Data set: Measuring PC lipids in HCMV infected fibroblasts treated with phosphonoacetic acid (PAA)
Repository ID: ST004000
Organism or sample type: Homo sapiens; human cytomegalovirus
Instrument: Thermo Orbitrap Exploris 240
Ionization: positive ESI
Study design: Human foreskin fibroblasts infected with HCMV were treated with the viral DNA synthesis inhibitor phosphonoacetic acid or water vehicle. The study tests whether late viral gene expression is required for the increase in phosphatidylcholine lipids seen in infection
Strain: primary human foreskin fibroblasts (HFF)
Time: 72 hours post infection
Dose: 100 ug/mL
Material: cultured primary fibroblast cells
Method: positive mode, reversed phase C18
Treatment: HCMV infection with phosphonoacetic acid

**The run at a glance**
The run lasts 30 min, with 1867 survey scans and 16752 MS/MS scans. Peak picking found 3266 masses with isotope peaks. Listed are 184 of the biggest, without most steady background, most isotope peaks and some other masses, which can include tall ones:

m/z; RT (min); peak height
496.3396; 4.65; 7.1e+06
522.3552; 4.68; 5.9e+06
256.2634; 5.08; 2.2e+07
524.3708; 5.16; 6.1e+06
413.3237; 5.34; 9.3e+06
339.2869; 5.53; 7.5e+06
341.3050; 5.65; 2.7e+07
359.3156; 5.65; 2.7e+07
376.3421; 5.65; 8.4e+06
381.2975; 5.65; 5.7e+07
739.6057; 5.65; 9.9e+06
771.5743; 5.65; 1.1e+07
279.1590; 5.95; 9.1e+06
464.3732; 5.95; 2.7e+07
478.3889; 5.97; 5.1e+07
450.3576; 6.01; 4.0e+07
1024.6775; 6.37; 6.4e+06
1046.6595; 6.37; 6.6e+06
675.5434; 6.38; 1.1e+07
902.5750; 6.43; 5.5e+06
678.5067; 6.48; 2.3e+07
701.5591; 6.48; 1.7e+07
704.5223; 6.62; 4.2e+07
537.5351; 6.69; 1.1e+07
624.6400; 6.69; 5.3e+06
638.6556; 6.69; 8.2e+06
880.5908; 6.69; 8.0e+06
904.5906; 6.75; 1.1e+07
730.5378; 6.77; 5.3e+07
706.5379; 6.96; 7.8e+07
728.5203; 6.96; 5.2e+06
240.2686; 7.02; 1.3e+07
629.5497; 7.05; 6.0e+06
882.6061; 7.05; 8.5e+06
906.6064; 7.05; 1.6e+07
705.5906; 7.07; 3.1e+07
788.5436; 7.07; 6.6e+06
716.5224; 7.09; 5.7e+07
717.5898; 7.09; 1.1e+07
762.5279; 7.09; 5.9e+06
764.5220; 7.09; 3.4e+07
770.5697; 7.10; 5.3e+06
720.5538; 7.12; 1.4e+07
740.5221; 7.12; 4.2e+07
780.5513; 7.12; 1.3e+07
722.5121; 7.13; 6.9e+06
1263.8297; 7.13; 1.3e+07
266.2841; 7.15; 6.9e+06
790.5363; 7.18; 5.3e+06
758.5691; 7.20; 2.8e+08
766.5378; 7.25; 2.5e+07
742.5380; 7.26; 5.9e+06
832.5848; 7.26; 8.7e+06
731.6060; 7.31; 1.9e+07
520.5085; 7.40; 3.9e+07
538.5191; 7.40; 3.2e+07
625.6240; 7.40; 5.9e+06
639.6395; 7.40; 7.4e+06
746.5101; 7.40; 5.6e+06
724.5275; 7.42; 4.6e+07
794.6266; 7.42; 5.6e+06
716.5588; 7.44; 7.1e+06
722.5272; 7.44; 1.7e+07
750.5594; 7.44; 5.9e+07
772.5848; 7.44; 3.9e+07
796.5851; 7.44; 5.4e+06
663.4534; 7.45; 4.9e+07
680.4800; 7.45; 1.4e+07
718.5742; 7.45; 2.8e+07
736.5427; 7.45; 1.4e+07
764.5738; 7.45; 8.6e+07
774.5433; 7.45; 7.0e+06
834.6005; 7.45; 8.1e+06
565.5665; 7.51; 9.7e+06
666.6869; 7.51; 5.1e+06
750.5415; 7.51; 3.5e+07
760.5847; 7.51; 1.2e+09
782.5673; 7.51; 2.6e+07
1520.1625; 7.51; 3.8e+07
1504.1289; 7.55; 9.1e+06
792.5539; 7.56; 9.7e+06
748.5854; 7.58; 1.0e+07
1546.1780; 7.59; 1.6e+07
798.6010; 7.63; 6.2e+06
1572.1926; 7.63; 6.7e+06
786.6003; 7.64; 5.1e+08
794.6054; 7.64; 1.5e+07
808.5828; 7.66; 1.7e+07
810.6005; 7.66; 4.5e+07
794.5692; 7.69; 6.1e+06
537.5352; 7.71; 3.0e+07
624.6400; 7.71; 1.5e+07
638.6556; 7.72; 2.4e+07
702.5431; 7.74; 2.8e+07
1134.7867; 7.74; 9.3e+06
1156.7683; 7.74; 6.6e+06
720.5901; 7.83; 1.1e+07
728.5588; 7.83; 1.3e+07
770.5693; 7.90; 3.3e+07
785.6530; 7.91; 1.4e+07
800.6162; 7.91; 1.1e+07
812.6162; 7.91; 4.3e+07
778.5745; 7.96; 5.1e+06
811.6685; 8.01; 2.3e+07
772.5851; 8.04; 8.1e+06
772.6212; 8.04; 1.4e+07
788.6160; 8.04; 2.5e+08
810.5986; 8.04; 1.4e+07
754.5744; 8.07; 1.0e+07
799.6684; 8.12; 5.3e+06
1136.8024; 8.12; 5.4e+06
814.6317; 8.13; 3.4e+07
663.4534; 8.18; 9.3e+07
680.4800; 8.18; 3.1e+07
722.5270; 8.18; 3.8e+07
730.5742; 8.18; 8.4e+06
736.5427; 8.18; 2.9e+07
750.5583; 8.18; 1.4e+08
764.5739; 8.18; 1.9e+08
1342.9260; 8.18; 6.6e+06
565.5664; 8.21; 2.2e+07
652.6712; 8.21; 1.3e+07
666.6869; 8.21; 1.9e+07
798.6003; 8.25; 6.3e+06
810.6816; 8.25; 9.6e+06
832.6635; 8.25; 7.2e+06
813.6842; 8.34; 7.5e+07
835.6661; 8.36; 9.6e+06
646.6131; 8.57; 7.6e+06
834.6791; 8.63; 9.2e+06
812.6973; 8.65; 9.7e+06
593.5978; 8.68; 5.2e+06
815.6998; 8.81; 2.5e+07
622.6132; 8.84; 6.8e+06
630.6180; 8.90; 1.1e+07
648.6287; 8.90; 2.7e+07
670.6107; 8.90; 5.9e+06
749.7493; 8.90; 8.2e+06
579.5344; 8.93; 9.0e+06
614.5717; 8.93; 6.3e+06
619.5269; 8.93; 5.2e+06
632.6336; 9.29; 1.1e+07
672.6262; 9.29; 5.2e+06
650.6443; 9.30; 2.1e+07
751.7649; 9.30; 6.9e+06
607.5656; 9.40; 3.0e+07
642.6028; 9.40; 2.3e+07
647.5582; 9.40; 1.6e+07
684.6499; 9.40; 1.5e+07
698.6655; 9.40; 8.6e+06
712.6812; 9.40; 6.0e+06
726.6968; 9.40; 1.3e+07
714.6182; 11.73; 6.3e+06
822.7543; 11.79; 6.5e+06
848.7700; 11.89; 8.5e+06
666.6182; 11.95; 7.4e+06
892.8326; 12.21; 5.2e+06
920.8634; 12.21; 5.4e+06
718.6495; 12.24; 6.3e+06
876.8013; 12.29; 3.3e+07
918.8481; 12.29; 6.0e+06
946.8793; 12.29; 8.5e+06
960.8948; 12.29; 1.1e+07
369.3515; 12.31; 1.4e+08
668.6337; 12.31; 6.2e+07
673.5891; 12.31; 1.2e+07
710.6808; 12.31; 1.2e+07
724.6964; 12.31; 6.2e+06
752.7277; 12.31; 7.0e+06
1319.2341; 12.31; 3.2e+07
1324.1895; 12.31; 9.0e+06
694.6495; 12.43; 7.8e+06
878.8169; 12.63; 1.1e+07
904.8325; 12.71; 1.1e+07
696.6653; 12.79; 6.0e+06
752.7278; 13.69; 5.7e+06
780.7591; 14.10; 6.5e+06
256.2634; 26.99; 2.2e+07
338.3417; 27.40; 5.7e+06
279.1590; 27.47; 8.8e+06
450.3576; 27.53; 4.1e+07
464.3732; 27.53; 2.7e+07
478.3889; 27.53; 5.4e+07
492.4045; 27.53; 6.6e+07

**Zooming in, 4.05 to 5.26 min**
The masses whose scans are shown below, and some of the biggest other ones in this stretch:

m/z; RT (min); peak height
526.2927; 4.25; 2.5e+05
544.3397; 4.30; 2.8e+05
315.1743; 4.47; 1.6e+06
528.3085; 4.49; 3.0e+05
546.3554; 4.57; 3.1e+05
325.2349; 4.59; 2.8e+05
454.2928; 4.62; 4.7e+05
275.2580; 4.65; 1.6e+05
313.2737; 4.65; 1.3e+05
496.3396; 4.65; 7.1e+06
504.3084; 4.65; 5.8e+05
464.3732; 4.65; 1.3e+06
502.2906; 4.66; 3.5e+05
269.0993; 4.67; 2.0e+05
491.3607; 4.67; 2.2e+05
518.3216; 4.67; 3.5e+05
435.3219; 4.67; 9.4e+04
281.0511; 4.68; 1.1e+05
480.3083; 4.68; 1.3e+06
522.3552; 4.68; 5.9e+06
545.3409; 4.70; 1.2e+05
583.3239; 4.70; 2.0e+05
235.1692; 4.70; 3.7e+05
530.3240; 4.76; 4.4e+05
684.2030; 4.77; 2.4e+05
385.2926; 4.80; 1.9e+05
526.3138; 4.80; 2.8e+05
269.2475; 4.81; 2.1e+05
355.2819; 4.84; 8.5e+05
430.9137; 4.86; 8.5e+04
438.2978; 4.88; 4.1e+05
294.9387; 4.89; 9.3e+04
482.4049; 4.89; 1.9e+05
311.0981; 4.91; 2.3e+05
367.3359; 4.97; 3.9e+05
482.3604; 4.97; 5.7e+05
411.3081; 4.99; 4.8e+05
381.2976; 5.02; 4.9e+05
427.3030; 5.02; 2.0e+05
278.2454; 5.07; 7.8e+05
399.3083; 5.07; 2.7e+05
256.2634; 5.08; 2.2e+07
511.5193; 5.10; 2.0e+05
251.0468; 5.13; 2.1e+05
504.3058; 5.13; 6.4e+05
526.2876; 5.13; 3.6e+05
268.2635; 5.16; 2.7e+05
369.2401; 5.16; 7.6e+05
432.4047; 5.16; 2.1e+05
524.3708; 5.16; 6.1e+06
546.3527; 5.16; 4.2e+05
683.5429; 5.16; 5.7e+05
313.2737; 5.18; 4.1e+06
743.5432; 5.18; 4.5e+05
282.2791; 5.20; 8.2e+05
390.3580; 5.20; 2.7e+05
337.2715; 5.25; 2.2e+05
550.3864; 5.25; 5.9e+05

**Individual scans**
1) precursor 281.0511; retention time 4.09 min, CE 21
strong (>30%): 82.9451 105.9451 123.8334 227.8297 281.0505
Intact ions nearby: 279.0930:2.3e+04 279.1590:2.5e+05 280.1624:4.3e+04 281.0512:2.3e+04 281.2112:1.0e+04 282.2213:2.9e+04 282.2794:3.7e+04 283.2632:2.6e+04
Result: Likely inorganic or metal-containing ion. Estimated probability 0.65.

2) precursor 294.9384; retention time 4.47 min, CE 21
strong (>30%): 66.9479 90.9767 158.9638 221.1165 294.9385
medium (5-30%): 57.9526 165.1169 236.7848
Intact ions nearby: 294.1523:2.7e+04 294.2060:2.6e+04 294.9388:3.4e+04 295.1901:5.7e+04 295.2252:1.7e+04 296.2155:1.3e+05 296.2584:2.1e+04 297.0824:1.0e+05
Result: Likely salt cluster ion. Estimated probability 0.95. The spectrum may be mixed.

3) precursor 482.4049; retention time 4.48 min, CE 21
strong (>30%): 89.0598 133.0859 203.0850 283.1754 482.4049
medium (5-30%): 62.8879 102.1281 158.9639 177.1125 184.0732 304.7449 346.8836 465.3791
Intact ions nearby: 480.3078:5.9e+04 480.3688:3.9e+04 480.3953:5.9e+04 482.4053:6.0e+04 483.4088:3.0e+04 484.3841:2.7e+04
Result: C25H56NO7+; most likely C25H52O7 as [M+NH4]+. No structure assigned. Estimated probability 0.95. Class: Organooxygen compounds.
Peak formulas, by exact mass: 283.1754 C12H27O7+; 465.3791 C25H53O7+; 482.4049 C25H56NO7+ precursor

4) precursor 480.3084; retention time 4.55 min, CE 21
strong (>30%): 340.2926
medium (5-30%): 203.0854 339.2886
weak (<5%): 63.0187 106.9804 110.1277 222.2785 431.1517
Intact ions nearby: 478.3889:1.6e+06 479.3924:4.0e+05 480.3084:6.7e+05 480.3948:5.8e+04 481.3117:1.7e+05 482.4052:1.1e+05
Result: Tentative composition C23H47NO7P+.

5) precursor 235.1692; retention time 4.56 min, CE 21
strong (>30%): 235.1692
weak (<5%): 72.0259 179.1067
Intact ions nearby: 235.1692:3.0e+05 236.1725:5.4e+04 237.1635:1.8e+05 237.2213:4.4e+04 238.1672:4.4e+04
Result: The ion is C15H23O2+. A better scan would help confirm this. Estimated probability 0.97.
Chance of each structure for C15H22O2 [M+H]+: 3,5-Di-tert-butylsalicylaldehyde, CC(C)(C)c1cc(C=O)c(O)c(C(C)(C)C)c1 (0.22); 3,5-Ditert-butyl-4-hydroxybenzaldehyde, CC(C)(C)c1cc(C=O)cc(C(C)(C)C)c1O (0.10); butan-2-yl 4-tert-butylbenzoate, CCC(C)OC(=O)c1ccc(C(C)(C)C)cc1 (0.03); not listed (0.65)
Peak formulas, by exact mass: 179.1067 C11H15O2+; 235.1692 C15H23O2+ precursor

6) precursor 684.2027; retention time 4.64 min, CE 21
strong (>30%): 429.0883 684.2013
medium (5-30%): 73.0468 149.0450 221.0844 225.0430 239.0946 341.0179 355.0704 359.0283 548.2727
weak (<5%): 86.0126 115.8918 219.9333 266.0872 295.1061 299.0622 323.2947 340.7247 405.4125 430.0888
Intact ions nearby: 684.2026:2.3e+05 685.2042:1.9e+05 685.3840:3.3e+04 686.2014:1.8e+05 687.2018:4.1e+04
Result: Likely siloxane background ion. Estimated probability 0.95.

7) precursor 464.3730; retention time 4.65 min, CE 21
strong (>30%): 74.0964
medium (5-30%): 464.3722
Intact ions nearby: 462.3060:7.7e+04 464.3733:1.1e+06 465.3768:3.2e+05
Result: Tentative composition C28H50NO4+. Estimated probability 0.78.
Peak formulas, by exact mass: 74.0964 C4H12N+; 464.3722 C28H50NO4+ precursor

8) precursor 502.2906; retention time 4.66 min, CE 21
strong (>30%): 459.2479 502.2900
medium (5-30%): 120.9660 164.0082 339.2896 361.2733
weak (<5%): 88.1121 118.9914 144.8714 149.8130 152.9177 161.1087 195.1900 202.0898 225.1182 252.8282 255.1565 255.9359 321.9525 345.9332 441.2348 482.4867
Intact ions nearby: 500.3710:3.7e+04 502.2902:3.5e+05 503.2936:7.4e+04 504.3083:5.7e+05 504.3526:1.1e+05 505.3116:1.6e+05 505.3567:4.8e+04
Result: C23H46NNaO7P+; most likely C23H46NO7P as [M+Na]+. No structure assigned. Estimated probability 0.94.
Peak formulas, by exact mass: 88.1121 C5H14N+; 164.0082 C2H8NNaO4P+; 255.1565 C12H24NaO4+; 339.2896 C21H39O3+; 459.2479 C21H41NaO7P+; 502.2900 C23H46NNaO7P+ precursor

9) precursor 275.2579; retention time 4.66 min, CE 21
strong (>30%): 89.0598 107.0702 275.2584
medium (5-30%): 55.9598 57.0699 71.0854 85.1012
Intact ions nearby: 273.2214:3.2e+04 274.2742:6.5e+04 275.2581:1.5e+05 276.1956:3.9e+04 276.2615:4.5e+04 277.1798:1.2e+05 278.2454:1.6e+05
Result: Likely 2-(2-dodecoxyethoxy)ethanol, CCCCCCCCCCCCOCCOCCO or a close isomer (C16H34O3, [M+H]+). Estimated probability 0.75.
Peak formulas, by exact mass: 57.0699 C4H9+; 71.0854 C5H11+; 85.1012 C6H13+; 107.0702 C4H11O3+; 275.2584 C16H35O3+ precursor

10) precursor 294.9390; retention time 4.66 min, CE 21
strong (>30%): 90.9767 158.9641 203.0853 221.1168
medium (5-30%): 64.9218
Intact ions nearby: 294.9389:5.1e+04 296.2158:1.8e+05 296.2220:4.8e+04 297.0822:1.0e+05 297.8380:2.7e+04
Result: Likely salt cluster ion. Estimated probability 0.96.

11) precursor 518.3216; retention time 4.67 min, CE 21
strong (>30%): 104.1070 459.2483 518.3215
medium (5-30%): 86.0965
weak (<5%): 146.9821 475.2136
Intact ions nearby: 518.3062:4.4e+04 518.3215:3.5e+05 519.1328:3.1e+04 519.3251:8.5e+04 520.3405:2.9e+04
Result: The ion is C24H50NNaO7P+. Estimated probability 1.00.
Peak formulas, by exact mass: 86.0965 C5H12N+; 104.1070 C5H14NO+; 146.9821 C2H5NaO4P+; 459.2483 C21H41NaO7P+; 518.3215 C24H50NNaO7P+ precursor

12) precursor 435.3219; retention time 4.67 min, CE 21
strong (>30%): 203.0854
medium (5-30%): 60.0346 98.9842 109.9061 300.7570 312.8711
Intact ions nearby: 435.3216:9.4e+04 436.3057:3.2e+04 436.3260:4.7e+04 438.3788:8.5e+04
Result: Ranked ion formulas (unconfirmed): C25H43N2O4+, score 0.13. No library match.

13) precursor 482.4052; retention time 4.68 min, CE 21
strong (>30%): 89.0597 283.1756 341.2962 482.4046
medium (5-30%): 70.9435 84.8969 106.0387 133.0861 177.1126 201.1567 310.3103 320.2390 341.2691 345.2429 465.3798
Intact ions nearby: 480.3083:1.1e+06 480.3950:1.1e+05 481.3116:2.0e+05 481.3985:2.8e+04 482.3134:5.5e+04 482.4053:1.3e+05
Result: The ion is C25H56NO7+. A better scan would help confirm this.

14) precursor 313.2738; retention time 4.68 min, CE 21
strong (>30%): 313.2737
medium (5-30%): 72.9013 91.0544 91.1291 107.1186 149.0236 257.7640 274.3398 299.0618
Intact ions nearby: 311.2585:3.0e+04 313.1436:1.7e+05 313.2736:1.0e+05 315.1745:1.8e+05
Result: Likely siloxane background ion. A better scan would help confirm this. Estimated probability 0.93. The spectrum may be mixed.

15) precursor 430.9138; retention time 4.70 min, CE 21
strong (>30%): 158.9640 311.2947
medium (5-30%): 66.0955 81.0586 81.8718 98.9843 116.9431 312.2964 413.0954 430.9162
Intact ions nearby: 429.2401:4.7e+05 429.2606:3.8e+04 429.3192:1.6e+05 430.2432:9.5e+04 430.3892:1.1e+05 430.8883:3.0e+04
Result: Likely salt cluster ion. Estimated probability 0.80.

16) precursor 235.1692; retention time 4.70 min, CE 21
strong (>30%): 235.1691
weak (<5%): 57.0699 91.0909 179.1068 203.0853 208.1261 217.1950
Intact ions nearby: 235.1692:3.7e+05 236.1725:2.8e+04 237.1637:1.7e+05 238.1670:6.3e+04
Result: Tentative composition C15H23O2+.

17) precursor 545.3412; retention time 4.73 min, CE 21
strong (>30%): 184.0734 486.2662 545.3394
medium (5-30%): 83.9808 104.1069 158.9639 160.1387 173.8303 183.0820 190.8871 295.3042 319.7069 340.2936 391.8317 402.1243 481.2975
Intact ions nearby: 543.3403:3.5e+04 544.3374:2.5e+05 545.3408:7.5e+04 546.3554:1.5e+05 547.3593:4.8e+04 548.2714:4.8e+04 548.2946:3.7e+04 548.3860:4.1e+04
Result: Tentative composition C26H52NNaO7P+. What was isolated is the M+1 isotope of that ion.

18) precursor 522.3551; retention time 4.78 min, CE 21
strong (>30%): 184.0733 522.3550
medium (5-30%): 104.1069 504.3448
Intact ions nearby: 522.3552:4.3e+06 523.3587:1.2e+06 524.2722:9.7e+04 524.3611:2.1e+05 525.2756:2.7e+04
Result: Fragments are those of a lysophosphatidylcholine. Mass fits LPC 18:1, C26H52NO7P, as [M+H]+. The chain is known only by its carbons and double bonds.
Peak formulas, by exact mass: 104.1069 C5H14NO+; 184.0733 C5H15NO4P+; 504.3448 C26H51NO6P+; 522.3550 C26H53NO7P+ precursor

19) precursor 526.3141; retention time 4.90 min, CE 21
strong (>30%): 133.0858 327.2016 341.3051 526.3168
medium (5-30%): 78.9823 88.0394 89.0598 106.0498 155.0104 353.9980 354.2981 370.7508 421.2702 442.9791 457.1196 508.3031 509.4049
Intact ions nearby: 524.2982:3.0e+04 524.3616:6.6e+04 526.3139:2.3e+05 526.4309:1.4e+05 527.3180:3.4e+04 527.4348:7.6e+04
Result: [M+H]+ of C24H48NO9P. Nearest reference: LPS 18:0; the fit is partial. Branching and the place of the chain on the backbone are not determined.
Peak formulas, by exact mass: 106.0498 C3H8NO3+; 133.0858 C6H13O3+; 155.0104 C3H8O5P+; 341.3051 C21H41O3+; 421.2702 C21H42O6P+; 526.3168 C24H49NO9P+ precursor

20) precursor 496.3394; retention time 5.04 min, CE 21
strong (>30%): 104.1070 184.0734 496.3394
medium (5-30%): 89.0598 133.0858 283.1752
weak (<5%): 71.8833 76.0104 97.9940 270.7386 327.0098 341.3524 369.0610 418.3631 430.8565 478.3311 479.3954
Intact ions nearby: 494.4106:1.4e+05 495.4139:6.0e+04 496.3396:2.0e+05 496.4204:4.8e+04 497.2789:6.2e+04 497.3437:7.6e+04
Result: LPC 16:0, C24H50NO7P, [M+H]+; lysophosphatidylcholine by its class-specific fragments. Branching and the place of the chain on the backbone are not determined.
Peak formulas, by exact mass: 104.1070 C5H14NO+; 184.0734 C5H15NO4P+; 496.3394 C24H51NO7P+ precursor

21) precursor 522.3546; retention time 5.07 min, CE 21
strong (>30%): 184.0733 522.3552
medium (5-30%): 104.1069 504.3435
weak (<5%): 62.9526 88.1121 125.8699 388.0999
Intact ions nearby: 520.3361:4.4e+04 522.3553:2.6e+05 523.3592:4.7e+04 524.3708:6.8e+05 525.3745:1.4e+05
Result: Level 3: LPC 18:1 | C26H52NO7P | [M+H]+. The chain is known only by its carbons and double bonds.
Peak formulas, by exact mass: 88.1121 C5H14N+; 104.1069 C5H14NO+; 184.0733 C5H15NO4P+; 504.3435 C26H51NO6P+; 522.3552 C26H53NO7P+ precursor

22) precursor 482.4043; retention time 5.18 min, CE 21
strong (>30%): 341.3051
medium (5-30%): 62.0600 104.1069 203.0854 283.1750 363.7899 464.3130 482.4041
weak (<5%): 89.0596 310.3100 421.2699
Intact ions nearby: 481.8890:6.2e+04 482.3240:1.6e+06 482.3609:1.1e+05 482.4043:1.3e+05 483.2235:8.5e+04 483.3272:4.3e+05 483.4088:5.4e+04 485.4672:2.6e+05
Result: Tentative composition C25H56NO7+. A better scan would help confirm this. The spectrum may be mixed.

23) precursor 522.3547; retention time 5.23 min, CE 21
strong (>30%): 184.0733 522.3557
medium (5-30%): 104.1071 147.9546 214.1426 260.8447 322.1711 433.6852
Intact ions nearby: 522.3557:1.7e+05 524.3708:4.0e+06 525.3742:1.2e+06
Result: [M+H]+ of LPC 18:1, C26H52NO7P (rule-based lipid annotation). Double-bond position and branching are not determined.
Peak formulas, by exact mass: 104.1071 C5H14NO+; 147.9546 C3HO5P+•; 184.0733 C5H15NO4P+; 522.3557 C26H53NO7P+ precursor

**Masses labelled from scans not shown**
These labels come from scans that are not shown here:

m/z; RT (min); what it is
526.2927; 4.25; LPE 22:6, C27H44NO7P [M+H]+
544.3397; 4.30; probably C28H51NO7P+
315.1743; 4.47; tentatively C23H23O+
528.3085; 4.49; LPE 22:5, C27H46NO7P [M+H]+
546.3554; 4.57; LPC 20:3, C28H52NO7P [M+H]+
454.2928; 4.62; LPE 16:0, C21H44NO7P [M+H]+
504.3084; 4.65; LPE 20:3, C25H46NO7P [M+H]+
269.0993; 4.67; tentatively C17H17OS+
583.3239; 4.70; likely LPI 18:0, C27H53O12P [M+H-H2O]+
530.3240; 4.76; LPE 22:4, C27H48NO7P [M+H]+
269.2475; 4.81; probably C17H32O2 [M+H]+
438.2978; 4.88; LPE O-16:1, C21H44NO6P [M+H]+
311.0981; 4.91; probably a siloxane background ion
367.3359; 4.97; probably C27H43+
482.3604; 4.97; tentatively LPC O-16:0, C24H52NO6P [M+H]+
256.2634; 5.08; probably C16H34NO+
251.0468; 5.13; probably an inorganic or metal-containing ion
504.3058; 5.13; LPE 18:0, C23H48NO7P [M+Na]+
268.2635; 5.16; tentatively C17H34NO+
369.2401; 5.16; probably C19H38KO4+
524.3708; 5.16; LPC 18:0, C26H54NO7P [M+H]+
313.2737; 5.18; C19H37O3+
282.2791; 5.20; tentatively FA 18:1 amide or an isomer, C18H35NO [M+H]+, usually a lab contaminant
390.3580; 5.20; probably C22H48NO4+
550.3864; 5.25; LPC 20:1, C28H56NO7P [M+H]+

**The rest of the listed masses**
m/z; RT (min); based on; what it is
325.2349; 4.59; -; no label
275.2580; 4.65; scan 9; likely 2-(2-dodecoxyethoxy)ethanol or an isomer, C16H34O3 [M+H]+, usually a lab contaminant
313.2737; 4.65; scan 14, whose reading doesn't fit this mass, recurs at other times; no label (perhaps background, or a peak's tail)
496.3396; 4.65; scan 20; LPC 16:0, C24H50NO7P [M+H]+
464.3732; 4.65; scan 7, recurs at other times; tentatively C28H50NO4+ (perhaps background, or a peak's tail)
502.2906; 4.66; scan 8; probably C23H46NO7P [M+Na]+
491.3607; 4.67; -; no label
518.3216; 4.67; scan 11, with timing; probably [M+Na]+ of the molecule that gives 496.3396 (LPC 16:0)
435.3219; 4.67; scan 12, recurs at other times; no label (perhaps background, or a peak's tail)
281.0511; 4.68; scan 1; probably an inorganic or metal-containing ion
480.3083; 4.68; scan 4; tentatively C23H47NO7P+
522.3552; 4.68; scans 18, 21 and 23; LPC 18:1, C26H52NO7P [M+H]+
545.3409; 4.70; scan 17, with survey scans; probably an isotope peak of 544.3373
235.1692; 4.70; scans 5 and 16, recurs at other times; probably C15H23O2+ (perhaps background, or a peak's tail)
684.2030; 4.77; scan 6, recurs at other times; probably a siloxane background ion (perhaps background, or a peak's tail)
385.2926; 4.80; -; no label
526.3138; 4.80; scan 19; tentatively LPS 18:0 or an isomer, C24H48NO9P [M+H]+
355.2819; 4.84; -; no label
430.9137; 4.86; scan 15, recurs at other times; probably a salt cluster ion (perhaps background, or a peak's tail)
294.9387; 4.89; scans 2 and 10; probably a salt cluster ion
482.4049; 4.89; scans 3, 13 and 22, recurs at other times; probably C25H52O7 [M+NH4]+ (perhaps background, or a peak's tail)
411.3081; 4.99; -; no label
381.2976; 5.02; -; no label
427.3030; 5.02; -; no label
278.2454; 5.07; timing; probably [M+Na]+ of the molecule that gives 256.2634 (C16H33NO)
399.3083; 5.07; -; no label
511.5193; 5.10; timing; probably [2M+H]+ of the molecule that gives 256.2634 (C16H33NO)
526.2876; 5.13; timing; probably [M+2Na-H]+ of the molecule that gives 504.3058 (LPE 18:0)
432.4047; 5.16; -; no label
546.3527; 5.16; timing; probably [M+Na]+ of the molecule that gives 524.3708 (LPC 18:0)
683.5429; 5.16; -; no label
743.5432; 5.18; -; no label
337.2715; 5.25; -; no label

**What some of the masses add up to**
- At 4.65 min, 2 masses probably come from one molecule, LPC 16:0 (C24H50NO7P): 496.3396 [M+H]+ and 518.3216 [M+Na]+.
- At 5.08 min, 3 masses probably come from one molecule, C16H33NO: 256.2634 [M+H]+, 278.2454 [M+Na]+ and 511.5193 [2M+H]+.
- At 5.13 min, 2 masses probably come from one molecule, LPE 18:0 (C23H48NO7P): 504.3058 [M+Na]+ and 526.2876 [M+2Na-H]+.
- At 5.16 min, 2 masses probably come from one molecule, LPC 18:0 (C26H54NO7P): 524.3708 [M+H]+ and 546.3527 [M+Na]+.